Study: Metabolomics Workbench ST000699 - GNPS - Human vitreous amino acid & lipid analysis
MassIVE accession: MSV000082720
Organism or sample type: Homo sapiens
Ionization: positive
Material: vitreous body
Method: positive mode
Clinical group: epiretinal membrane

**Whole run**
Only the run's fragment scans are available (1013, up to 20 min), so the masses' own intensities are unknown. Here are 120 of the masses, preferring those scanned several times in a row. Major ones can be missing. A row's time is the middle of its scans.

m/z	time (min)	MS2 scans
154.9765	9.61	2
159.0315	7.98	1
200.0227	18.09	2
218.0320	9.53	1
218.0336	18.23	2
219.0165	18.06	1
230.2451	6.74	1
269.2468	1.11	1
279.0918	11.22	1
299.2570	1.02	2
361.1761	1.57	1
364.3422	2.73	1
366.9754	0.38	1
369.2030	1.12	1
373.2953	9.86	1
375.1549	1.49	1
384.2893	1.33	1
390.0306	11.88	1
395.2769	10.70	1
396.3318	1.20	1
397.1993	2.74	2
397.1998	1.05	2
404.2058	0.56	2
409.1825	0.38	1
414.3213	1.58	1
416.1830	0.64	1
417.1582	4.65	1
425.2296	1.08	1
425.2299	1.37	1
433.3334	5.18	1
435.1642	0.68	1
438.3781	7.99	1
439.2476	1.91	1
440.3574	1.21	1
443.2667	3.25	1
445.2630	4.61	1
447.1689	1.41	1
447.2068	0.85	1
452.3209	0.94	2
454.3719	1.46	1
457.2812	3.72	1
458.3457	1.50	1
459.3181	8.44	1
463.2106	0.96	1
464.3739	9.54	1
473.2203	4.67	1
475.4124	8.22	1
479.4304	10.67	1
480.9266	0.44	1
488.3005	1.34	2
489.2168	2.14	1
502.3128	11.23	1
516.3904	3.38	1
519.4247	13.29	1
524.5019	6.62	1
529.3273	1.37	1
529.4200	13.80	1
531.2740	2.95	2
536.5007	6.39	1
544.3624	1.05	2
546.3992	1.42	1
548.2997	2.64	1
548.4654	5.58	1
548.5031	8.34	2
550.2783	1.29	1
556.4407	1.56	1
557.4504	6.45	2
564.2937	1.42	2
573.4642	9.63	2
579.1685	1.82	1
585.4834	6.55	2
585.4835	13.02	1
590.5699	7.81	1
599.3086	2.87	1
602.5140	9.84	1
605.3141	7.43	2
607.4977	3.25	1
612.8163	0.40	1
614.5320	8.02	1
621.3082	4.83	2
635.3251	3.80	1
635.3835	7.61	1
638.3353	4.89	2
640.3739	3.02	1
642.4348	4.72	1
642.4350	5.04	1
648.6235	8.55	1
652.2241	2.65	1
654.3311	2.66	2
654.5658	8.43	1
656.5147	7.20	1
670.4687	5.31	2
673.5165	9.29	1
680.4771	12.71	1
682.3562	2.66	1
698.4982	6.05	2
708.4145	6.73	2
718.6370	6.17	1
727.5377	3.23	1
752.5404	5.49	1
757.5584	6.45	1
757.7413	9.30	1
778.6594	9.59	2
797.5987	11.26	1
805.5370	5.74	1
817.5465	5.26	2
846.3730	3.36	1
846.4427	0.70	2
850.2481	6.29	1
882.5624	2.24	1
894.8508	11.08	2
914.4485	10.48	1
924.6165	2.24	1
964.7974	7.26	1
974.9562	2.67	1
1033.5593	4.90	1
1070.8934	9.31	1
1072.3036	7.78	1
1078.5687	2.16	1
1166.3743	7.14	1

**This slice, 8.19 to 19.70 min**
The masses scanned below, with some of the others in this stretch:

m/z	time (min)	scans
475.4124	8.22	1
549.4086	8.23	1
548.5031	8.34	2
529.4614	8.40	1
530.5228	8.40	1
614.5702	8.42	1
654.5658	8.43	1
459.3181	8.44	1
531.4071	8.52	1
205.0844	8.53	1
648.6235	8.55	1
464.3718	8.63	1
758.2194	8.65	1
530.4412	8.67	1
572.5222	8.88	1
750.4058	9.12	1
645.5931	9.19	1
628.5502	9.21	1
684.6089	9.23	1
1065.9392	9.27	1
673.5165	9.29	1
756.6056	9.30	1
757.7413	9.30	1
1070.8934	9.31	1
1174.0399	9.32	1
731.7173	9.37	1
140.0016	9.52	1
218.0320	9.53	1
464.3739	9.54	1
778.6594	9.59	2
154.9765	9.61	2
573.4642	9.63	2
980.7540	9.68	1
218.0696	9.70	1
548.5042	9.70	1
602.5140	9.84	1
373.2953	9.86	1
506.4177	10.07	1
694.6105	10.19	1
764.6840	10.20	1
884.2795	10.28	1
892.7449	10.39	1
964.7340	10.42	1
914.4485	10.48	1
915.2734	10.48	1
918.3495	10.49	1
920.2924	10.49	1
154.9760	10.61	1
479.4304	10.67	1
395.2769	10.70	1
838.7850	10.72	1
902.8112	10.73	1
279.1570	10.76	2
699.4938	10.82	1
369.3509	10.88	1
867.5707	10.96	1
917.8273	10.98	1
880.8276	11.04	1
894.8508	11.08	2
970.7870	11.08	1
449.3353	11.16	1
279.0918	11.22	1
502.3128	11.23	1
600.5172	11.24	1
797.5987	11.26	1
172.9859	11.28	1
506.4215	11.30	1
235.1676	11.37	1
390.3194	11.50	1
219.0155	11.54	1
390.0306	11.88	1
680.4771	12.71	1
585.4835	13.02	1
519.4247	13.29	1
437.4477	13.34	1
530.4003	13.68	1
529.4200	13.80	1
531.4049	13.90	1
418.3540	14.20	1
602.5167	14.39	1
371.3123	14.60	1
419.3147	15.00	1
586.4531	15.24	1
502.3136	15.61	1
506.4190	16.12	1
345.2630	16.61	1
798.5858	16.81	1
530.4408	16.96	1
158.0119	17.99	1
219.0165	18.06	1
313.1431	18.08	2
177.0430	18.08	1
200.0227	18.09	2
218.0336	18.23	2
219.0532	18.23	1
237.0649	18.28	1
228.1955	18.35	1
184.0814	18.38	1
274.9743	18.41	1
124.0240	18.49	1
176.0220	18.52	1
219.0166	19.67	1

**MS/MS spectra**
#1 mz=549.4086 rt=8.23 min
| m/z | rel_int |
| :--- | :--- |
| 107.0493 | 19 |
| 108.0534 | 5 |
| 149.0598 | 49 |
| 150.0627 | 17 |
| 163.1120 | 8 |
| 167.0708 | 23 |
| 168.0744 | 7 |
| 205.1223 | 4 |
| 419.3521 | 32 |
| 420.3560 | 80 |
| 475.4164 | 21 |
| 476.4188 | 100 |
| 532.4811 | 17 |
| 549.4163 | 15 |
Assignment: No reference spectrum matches. Formula candidates: C28H57N2O8+, score 0.14.

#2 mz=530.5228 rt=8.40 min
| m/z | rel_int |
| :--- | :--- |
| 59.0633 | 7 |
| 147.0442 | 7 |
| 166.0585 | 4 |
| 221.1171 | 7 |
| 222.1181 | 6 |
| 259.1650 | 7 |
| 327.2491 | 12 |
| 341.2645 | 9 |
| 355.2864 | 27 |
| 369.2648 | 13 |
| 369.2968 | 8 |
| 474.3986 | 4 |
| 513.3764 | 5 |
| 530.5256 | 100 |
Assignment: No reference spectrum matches. No confident formula.

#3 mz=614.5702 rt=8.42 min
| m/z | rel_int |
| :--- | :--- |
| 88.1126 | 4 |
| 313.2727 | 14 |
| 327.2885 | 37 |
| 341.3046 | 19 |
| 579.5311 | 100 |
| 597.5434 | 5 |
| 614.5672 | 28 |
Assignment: Level 3: DG 34:0 | C37H72O5 | [M+NH4]+. Sum composition; the individual chains are not resolved.
Assigned peaks: 313.2727: C19H37O3+; 327.2885: C20H39O3+; 341.3046: C21H41O3+; 597.5434: C37H73O5+; 614.5672: C37H76NO5+ (precursor)

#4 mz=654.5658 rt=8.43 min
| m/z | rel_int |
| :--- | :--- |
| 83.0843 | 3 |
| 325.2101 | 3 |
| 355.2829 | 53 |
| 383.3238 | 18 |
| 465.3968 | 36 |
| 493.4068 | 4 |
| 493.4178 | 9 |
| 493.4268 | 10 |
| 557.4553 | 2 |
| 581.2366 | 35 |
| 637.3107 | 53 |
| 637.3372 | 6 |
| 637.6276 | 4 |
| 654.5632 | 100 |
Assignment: [M+NH4]+ of TG 36:1, C39H72O6 (rule-based lipid annotation).
Assigned peaks: 355.2829: C21H39O4+; 465.3968: C29H53O4+; 493.4268: C31H57O4+; 654.5632: C39H76NO6+ (precursor)

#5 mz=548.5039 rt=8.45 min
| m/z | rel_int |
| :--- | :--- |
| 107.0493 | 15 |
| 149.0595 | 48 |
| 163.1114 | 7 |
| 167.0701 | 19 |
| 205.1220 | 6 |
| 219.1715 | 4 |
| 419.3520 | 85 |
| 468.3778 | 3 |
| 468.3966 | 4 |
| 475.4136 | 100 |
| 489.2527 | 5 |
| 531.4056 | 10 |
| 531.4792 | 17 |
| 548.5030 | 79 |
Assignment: [M+NH4]+ of C35H62O3; probably Irganox 1076, CCCCCCCCCCCCCCCCCCOC(=O)CCc1cc(C(C)(C)C)c(O)c(C(C)(C)C)c1 or a near isomer. Estimated probability 0.87.
Possible structures for C35H62O3 [M+NH4]+ (probability): Irganox 1076, CCCCCCCCCCCCCCCCCCOC(=O)CCc1cc(C(C)(C)C)c(O)c(C(C)(C)C)c1 (0.46); octadecyl 3-(2,3-ditert-butyl-4-hydroxyphenyl)propanoate, CCCCCCCCCCCCCCCCCCOC(=O)CCc1ccc(O)c(C(C)(C)C)c1C(C)(C)C (0.03); none of these (0.51)
Assigned peaks: 107.0493: C7H7O+; 149.0595: C9H9O2+; 163.1114: C11H15O+; 167.0701: C9H11O3+; 205.1220: C13H17O2+; 419.3520: C27H47O3+; 475.4136: C31H55O3+; 531.4792: C35H63O3+; 548.5030: C35H66NO3+ (precursor)

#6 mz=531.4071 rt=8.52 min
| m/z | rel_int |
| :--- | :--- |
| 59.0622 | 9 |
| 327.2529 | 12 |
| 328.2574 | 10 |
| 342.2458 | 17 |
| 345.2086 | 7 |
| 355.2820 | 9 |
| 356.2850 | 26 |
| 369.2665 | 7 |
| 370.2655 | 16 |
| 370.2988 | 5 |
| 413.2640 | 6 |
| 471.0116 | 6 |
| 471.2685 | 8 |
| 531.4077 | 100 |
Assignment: Tentative composition C33H55O5+. The call may need more than this one scan.

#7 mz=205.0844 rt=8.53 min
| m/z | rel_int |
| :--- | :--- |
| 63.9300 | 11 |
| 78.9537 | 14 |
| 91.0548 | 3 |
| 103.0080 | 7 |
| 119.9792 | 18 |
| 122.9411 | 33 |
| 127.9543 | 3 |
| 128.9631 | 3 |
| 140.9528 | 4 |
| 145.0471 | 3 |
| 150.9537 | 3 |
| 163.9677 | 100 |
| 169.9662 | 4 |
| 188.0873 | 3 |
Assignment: Likely inorganic or metal-containing ion. Estimated probability 0.80.

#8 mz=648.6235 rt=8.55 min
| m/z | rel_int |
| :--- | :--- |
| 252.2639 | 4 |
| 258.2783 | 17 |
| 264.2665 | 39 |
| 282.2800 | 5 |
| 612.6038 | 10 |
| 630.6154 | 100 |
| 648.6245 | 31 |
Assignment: [M+H]+ of Cer 18:1;O2/24:1, C42H81NO3; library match, given at the level the spectrum supports. Double-bond positions are not determined.
Assigned peaks: 282.2800: C18H36NO+; 630.6154: C42H80NO2+; 648.6245: C42H82NO3+ (precursor)

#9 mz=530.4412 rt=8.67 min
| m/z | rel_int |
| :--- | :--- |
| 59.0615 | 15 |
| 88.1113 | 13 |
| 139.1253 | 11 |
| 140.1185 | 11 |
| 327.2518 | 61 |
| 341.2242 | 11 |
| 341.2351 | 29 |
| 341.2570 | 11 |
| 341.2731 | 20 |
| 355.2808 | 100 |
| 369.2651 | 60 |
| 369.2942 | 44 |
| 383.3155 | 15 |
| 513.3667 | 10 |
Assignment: The ion is C30H60NO6+. This scan alone may not settle the call.

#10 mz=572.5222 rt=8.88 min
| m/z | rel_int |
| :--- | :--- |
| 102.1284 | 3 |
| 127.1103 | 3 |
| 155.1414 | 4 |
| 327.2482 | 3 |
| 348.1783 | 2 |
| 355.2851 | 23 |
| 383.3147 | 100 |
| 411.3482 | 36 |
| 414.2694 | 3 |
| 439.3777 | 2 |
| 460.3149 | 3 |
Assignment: Tentative composition C34H70NO5+. Some main peaks are unassigned, so the spectrum may be mixed.

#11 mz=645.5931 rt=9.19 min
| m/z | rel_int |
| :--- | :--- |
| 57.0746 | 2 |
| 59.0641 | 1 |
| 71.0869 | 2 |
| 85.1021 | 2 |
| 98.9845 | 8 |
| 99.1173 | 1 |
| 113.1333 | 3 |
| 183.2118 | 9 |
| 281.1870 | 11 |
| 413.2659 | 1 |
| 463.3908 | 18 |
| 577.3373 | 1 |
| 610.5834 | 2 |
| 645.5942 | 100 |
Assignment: Ion C39H82O4P+, likely [M+H]+ of C39H81O4P; structure open. Estimated probability 0.98. Likely class: Organic phosphoric acids and derivatives.
Possible structures for C39H81O4P [M+H]+ (probability): tritridecyl phosphate, CCCCCCCCCCCCCOP(=O)(OCCCCCCCCCCCCC)OCCCCCCCCCCCCC (0.13); tris(11-methyldodecyl) phosphate, CC(C)CCCCCCCCCCOP(=O)(OCCCCCCCCCCC(C)C)OCCCCCCCCCCC(C)C (0.11); tris(10,10-dimethylundecyl) phosphate, CC(C)(C)CCCCCCCCCOP(=O)(OCCCCCCCCCC(C)(C)C)OCCCCCCCCCC(C)(C)C (0.11); tris(2,3,3-trimethyldecan-2-yl) phosphate, CCCCCCCC(C)(C)C(C)(C)OP(=O)(OC(C)(C)C(C)(C)CCCCCCC)OC(C)(C)C(C)(C)CCCCCCC (0.04); none of these (0.61)
Assigned peaks: 85.1021: C6H13+; 98.9845: H4O4P+; 99.1173: C7H15+; 113.1333: C8H17+; 183.2118: C13H27+; 281.1870: C13H30O4P+; 463.3908: C26H56O4P+; 645.5942: C39H82O4P+ (precursor)

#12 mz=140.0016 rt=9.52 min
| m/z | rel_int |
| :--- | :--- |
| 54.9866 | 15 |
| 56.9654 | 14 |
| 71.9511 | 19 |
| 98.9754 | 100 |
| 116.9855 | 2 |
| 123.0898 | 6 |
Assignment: Likely inorganic or metal-containing ion. Estimated probability 0.80.

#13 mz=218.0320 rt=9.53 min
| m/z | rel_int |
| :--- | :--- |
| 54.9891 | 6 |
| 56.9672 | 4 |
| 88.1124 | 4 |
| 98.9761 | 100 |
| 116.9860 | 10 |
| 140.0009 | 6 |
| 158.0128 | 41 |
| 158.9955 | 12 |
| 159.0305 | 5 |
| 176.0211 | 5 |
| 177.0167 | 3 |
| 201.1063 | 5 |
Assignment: Reads as calcium adduct ion (CaC6H12NO5+). Estimated probability 0.62.

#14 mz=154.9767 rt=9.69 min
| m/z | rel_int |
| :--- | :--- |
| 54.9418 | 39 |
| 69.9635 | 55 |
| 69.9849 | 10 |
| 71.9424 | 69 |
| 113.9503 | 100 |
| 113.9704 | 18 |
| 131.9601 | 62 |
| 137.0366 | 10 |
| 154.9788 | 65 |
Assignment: Likely inorganic or metal-containing ion. Estimated probability 0.80.

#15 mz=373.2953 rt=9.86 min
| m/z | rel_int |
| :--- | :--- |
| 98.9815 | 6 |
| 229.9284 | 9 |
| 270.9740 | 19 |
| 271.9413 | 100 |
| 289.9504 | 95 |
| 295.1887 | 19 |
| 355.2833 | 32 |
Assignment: Tentative composition C21H41O5+. Some main peaks are unassigned, so the spectrum may be mixed.

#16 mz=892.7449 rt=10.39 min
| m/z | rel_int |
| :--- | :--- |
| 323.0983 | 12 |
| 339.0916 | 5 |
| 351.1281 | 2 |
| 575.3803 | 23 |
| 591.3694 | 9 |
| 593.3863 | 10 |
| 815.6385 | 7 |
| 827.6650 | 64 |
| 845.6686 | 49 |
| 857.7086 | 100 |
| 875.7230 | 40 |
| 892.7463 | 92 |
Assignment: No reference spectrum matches. No confident formula. Neutral losses: NH3 to 875.7230, H2O + NH3 to 857.7086.

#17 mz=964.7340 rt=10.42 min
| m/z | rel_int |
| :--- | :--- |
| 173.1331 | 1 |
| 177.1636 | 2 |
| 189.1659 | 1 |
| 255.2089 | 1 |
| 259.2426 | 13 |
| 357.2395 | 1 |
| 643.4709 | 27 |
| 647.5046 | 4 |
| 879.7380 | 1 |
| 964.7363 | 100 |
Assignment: Tentative composition C63H98NO6+. Estimated probability 0.51.
Assigned peaks: 177.1636: C13H21+; 259.2426: C19H31+; 643.4709: C43H63O4+; 647.5046: C43H67O4+; 964.7363: C63H98NO6+ (precursor)

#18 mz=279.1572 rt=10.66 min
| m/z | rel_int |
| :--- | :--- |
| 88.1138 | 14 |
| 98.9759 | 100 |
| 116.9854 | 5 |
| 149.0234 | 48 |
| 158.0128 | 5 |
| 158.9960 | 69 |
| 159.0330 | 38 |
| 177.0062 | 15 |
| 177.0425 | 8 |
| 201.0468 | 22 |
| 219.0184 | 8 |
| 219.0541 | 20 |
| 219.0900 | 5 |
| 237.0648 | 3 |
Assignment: Reads as calcium adduct ion (CaC10H27N2O4+). Estimated probability 0.73.

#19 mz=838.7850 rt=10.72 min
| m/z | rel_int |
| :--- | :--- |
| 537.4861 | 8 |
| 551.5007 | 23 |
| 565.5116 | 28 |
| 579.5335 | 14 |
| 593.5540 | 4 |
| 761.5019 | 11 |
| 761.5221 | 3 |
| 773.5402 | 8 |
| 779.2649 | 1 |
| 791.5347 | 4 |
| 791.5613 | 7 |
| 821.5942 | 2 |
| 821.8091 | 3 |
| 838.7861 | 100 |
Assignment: [M+NH4]+ of TG 49:0, C52H100O6 (rule-based lipid annotation). Only the total of carbons and double bonds is known.
Assigned peaks: 537.4861: C34H65O4+; 551.5007: C35H67O4+; 579.5335: C37H71O4+; 593.5540: C38H73O4+; 838.7861: C52H104NO6+ (precursor)

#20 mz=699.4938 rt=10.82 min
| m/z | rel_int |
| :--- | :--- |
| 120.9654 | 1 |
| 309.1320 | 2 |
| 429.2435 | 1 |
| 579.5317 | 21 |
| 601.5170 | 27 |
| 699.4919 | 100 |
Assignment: Ion C37H73NaO8P+, likely [M+Na]+ of C37H73O8P; structure open. Estimated probability 0.80. Likely class: Glycerophospholipids.
Assigned peaks: 579.5317: C35H72NaO4+; 601.5170: C37H70NaO4+; 699.4919: C37H73NaO8P+ (precursor)

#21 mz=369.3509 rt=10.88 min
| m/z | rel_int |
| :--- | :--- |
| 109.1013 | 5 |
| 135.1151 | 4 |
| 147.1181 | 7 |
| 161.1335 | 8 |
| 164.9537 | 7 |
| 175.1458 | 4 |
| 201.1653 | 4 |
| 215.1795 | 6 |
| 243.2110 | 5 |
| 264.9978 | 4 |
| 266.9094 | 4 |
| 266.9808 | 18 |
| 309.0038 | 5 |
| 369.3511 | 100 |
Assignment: The ion is C27H45+.

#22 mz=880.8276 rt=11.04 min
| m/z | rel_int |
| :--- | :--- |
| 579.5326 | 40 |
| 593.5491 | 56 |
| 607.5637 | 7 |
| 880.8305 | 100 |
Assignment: Ion C55H110NO6+, likely [M+NH4]+ of C55H106O6; structure open. Estimated probability 1.00. Likely class: Glycerolipids.
Assigned peaks: 579.5326: C37H71O4+; 593.5491: C38H73O4+; 607.5637: C39H75O4+; 880.8305: C55H110NO6+ (precursor)

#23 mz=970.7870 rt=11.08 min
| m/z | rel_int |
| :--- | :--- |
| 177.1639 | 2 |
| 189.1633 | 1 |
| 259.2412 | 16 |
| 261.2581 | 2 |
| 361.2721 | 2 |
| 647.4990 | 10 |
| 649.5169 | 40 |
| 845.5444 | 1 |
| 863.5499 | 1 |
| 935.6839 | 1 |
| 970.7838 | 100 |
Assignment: Lipid: TG 60:11 (C63H100O6, [M+NH4]+).
Assigned peaks: 177.1639: C13H21+; 259.2412: C19H31+; 361.2721: C23H37O3+; 649.5169: C43H69O4+; 970.7838: C63H104NO6+ (precursor)

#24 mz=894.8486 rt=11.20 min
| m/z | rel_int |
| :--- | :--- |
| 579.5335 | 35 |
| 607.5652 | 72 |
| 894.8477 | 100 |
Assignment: Ion C56H112NO6+, likely [M+NH4]+ of C56H108O6; structure open. Estimated probability 1.00. Likely class: Glycerolipids.
Assigned peaks: 579.5335: C37H71O4+; 607.5652: C39H75O4+; 894.8477: C56H112NO6+ (precursor)

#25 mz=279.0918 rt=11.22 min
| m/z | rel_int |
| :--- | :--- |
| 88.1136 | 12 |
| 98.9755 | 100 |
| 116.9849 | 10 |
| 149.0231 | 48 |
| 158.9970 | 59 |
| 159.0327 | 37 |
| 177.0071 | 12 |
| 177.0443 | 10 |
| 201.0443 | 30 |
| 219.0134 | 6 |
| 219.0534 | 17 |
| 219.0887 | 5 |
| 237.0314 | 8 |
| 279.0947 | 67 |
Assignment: The ion is C18H16OP+. Some main peaks are unassigned, so the spectrum may be mixed.

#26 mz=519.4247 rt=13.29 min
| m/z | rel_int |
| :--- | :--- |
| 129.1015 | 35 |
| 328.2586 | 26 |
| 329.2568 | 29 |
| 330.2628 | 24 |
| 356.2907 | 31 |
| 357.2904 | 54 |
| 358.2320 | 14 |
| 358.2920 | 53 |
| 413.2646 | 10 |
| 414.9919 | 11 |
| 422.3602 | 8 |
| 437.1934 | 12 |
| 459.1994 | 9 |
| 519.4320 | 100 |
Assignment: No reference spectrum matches. Formula candidates: C30H55N4O3+, score 0.11.

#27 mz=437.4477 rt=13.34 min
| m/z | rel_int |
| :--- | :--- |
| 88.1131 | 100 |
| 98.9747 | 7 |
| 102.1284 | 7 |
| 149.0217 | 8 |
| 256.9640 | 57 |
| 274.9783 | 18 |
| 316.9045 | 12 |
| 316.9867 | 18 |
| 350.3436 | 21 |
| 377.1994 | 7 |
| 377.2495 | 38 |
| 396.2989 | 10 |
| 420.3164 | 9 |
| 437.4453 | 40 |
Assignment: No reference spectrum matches. No confident formula. By mass alone: 102.1284 C6H16N+, 88.1131 C5H14N+.

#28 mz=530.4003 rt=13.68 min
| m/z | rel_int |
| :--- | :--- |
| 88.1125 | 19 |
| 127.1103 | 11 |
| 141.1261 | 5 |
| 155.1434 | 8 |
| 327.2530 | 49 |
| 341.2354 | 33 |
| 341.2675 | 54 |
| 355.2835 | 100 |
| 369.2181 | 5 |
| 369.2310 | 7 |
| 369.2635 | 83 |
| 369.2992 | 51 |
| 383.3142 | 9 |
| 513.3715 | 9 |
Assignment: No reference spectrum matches. No confident formula. By mass alone: 155.1434 C10H19O+, 88.1125 C5H14N+.

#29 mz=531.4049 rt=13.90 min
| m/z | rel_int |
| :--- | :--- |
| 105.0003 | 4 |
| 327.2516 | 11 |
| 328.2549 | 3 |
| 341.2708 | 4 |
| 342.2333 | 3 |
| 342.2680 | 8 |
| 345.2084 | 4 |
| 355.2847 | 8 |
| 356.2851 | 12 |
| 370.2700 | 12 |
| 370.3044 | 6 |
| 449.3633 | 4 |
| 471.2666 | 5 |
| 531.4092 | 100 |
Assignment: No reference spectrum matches. No confident formula.

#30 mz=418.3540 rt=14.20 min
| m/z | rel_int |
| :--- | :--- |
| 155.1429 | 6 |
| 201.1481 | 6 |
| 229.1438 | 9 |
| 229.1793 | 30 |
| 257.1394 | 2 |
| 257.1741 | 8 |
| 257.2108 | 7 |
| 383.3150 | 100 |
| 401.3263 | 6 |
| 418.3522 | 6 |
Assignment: Ion C23H48NO5+, likely [M+NH4]+ of C23H44O5; structure open. Estimated probability 1.00. Likely class: Glycerolipids.
Assigned peaks: 155.1429: C10H19O+; 201.1481: C11H21O3+; 229.1438: C12H21O4+; 229.1793: C13H25O3+; 257.2108: C15H29O3+; 383.3150: C23H43O4+; 401.3263: C23H45O5+; 418.3522: C23H48NO5+ (precursor)

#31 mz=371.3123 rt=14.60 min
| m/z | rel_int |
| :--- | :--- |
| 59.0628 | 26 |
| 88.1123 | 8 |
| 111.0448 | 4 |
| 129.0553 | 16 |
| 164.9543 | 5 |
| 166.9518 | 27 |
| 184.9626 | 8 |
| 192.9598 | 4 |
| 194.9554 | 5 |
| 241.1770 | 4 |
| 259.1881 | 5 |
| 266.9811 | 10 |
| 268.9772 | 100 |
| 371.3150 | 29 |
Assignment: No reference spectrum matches. No confident formula. By mass alone: 129.0553 C6H9O3+, 88.1123 C5H14N+.

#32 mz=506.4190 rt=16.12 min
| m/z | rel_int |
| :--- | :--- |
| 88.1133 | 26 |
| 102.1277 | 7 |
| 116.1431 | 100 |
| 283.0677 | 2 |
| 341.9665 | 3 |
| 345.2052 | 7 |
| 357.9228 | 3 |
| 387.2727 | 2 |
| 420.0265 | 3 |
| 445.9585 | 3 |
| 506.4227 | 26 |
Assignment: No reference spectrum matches. Formula candidates: C31H56NO4+, score 0.42. By mass alone: 116.1431 C7H18N+, 102.1277 C6H16N+.

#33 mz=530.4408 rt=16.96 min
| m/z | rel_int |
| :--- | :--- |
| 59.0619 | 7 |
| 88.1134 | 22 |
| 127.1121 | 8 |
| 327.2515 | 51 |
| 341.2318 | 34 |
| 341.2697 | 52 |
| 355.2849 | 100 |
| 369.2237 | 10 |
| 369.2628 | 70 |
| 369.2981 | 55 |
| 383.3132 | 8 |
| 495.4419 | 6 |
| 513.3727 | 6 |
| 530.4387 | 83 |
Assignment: Tentative composition C30H60NO6+.
Assigned peaks: 127.1121: C8H15O+; 327.2515: C19H35O4+; 341.2697: C20H37O4+; 355.2849: C21H39O4+; 369.2981: C22H41O4+; 530.4387: C30H60NO6+ (precursor)

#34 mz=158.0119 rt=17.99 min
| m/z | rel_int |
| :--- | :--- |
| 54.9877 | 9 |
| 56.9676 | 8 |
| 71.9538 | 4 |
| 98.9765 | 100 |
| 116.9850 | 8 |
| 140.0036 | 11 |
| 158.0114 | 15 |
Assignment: Likely inorganic or metal-containing ion. Estimated probability 0.80.

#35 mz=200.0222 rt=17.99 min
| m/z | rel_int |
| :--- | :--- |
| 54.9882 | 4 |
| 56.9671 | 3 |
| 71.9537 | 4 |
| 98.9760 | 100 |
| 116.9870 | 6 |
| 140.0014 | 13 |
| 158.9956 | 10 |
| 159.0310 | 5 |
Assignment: Reads as calcium adduct ion (CaC6H10NO4+). Estimated probability 0.80.

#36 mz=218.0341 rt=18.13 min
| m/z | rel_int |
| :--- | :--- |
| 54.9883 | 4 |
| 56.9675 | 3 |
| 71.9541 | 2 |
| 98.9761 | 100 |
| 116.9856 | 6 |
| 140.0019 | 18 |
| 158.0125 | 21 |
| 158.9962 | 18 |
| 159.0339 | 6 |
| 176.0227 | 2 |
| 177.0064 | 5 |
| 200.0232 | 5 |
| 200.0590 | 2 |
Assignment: Reads as calcium adduct ion (CaC6H12NO5+). Estimated probability 0.62.

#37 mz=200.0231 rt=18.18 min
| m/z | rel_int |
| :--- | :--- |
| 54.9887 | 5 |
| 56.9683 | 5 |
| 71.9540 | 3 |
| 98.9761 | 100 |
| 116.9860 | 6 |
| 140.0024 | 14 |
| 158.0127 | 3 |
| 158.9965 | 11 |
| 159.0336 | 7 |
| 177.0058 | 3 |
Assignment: Reads as calcium adduct ion (CaC6H10NO4+). Estimated probability 0.80.

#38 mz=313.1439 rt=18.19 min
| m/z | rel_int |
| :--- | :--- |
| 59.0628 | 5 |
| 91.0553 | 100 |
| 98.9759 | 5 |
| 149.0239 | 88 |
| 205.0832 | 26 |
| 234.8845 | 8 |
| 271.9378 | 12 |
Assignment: [M+H]+ of C19H20O4; probably Benzyl butyl phthalate, CCCCOC(=O)c1ccccc1C(=O)OCc1ccccc1 or a near isomer. Estimated probability 0.80. Likely class: Benzene and substituted derivatives.
Possible structures for C19H20O4 [M+H]+ (probability): Benzyl butyl phthalate, CCCCOC(=O)c1ccccc1C(=O)OCc1ccccc1 (0.44); none of these (0.56)
Assigned peaks: 91.0553: C7H7+; 149.0239: C8H5O3+

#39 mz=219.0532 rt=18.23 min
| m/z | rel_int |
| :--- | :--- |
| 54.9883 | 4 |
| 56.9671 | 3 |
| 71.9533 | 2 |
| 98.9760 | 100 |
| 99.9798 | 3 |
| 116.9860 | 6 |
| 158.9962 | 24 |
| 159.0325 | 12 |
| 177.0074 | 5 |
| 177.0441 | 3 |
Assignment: Likely metal adduct ion. Estimated probability 0.60.

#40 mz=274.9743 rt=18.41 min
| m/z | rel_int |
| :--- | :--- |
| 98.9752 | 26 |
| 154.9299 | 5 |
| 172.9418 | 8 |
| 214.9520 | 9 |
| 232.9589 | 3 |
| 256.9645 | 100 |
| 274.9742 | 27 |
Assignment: Likely inorganic or metal-containing ion. Estimated probability 0.80.

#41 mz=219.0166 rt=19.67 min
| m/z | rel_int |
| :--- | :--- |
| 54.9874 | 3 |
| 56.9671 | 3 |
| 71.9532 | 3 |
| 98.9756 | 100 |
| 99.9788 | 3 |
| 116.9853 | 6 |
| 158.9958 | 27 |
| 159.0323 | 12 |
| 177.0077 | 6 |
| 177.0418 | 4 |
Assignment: Likely metal adduct ion. Estimated probability 0.66.

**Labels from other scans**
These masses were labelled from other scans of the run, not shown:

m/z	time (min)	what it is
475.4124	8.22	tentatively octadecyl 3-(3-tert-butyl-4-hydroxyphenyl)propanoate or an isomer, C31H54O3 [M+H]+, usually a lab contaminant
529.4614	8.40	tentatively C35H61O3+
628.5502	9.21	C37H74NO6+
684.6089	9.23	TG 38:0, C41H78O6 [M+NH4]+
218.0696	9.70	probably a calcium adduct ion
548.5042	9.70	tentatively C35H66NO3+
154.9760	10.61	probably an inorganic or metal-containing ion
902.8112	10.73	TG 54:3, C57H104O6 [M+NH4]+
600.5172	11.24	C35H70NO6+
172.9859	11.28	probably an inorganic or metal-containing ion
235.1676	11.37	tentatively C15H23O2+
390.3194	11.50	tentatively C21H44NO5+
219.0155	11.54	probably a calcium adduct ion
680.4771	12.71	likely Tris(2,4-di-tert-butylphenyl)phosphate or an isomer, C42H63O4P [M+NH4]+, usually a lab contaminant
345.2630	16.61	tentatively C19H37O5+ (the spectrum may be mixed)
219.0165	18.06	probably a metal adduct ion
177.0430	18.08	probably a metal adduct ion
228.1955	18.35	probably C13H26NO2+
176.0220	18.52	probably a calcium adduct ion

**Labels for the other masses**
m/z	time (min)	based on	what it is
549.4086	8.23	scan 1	no label
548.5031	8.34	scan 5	likely Irganox 1076 or an isomer, C35H62O3 [M+NH4]+, usually a lab contaminant
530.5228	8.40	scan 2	no label
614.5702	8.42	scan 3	DG 34:0, C37H72O5 [M+NH4]+
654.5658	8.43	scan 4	TG 36:1, C39H72O6 [M+NH4]+
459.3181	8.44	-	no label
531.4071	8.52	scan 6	tentatively C33H55O5+
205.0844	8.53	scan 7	probably an inorganic or metal-containing ion
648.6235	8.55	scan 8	putatively Cer 18:1;O2/24:1, C42H81NO3 [M+H]+
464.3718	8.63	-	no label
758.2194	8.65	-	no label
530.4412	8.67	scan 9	probably C30H60NO6+
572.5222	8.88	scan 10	tentatively C34H70NO5+ (the spectrum may be mixed)
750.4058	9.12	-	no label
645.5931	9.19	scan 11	probably C39H81O4P [M+H]+
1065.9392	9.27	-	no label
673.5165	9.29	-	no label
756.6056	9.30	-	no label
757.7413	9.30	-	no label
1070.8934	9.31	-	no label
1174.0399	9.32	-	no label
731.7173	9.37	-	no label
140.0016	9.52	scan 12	probably an inorganic or metal-containing ion
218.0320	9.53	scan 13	probably a calcium adduct ion
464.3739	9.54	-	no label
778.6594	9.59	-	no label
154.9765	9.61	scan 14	probably an inorganic or metal-containing ion
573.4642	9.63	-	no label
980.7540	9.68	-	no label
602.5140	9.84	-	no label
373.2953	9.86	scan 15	tentatively C21H41O5+ (the spectrum may be mixed)
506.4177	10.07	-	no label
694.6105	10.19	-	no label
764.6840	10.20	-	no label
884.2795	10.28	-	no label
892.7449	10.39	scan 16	no label
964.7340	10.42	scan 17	tentatively C63H98NO6+
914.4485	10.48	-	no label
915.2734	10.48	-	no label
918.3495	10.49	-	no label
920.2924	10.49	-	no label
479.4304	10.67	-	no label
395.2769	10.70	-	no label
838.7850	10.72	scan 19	TG 49:0, C52H100O6 [M+NH4]+
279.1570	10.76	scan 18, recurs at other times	probably a calcium adduct ion (perhaps background, or a peak's tail)
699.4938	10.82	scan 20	probably C37H73O8P [M+Na]+
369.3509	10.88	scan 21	probably C27H45+
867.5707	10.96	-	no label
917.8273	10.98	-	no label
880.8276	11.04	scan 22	probably C55H106O6 [M+NH4]+
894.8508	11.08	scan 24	probably C56H108O6 [M+NH4]+
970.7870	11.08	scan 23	TG 60:11, C63H100O6 [M+NH4]+
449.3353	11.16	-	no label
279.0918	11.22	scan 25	probably C18H16OP+ (the spectrum may be mixed)
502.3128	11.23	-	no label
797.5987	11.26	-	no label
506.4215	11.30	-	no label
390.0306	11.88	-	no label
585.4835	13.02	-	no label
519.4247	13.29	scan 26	no label
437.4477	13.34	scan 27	no label
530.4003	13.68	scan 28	no label
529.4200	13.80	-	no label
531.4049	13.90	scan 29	no label
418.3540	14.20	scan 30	probably C23H44O5 [M+NH4]+
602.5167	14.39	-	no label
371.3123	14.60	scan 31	no label
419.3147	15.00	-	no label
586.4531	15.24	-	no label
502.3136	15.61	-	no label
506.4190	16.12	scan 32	no label
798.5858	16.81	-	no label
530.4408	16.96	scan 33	tentatively C30H60NO6+
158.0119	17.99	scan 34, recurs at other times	probably an inorganic or metal-containing ion (perhaps background, or a peak's tail)
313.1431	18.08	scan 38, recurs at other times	likely Benzyl butyl phthalate or an isomer, C19H20O4 [M+H]+, usually a lab contaminant (perhaps background, or a peak's tail)
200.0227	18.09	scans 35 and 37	probably a calcium adduct ion
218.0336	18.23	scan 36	probably a calcium adduct ion
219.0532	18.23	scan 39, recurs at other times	probably a metal adduct ion (perhaps background, or a peak's tail)
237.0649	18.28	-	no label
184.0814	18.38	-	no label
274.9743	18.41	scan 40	probably an inorganic or metal-containing ion
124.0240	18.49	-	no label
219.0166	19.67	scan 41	probably a metal adduct ion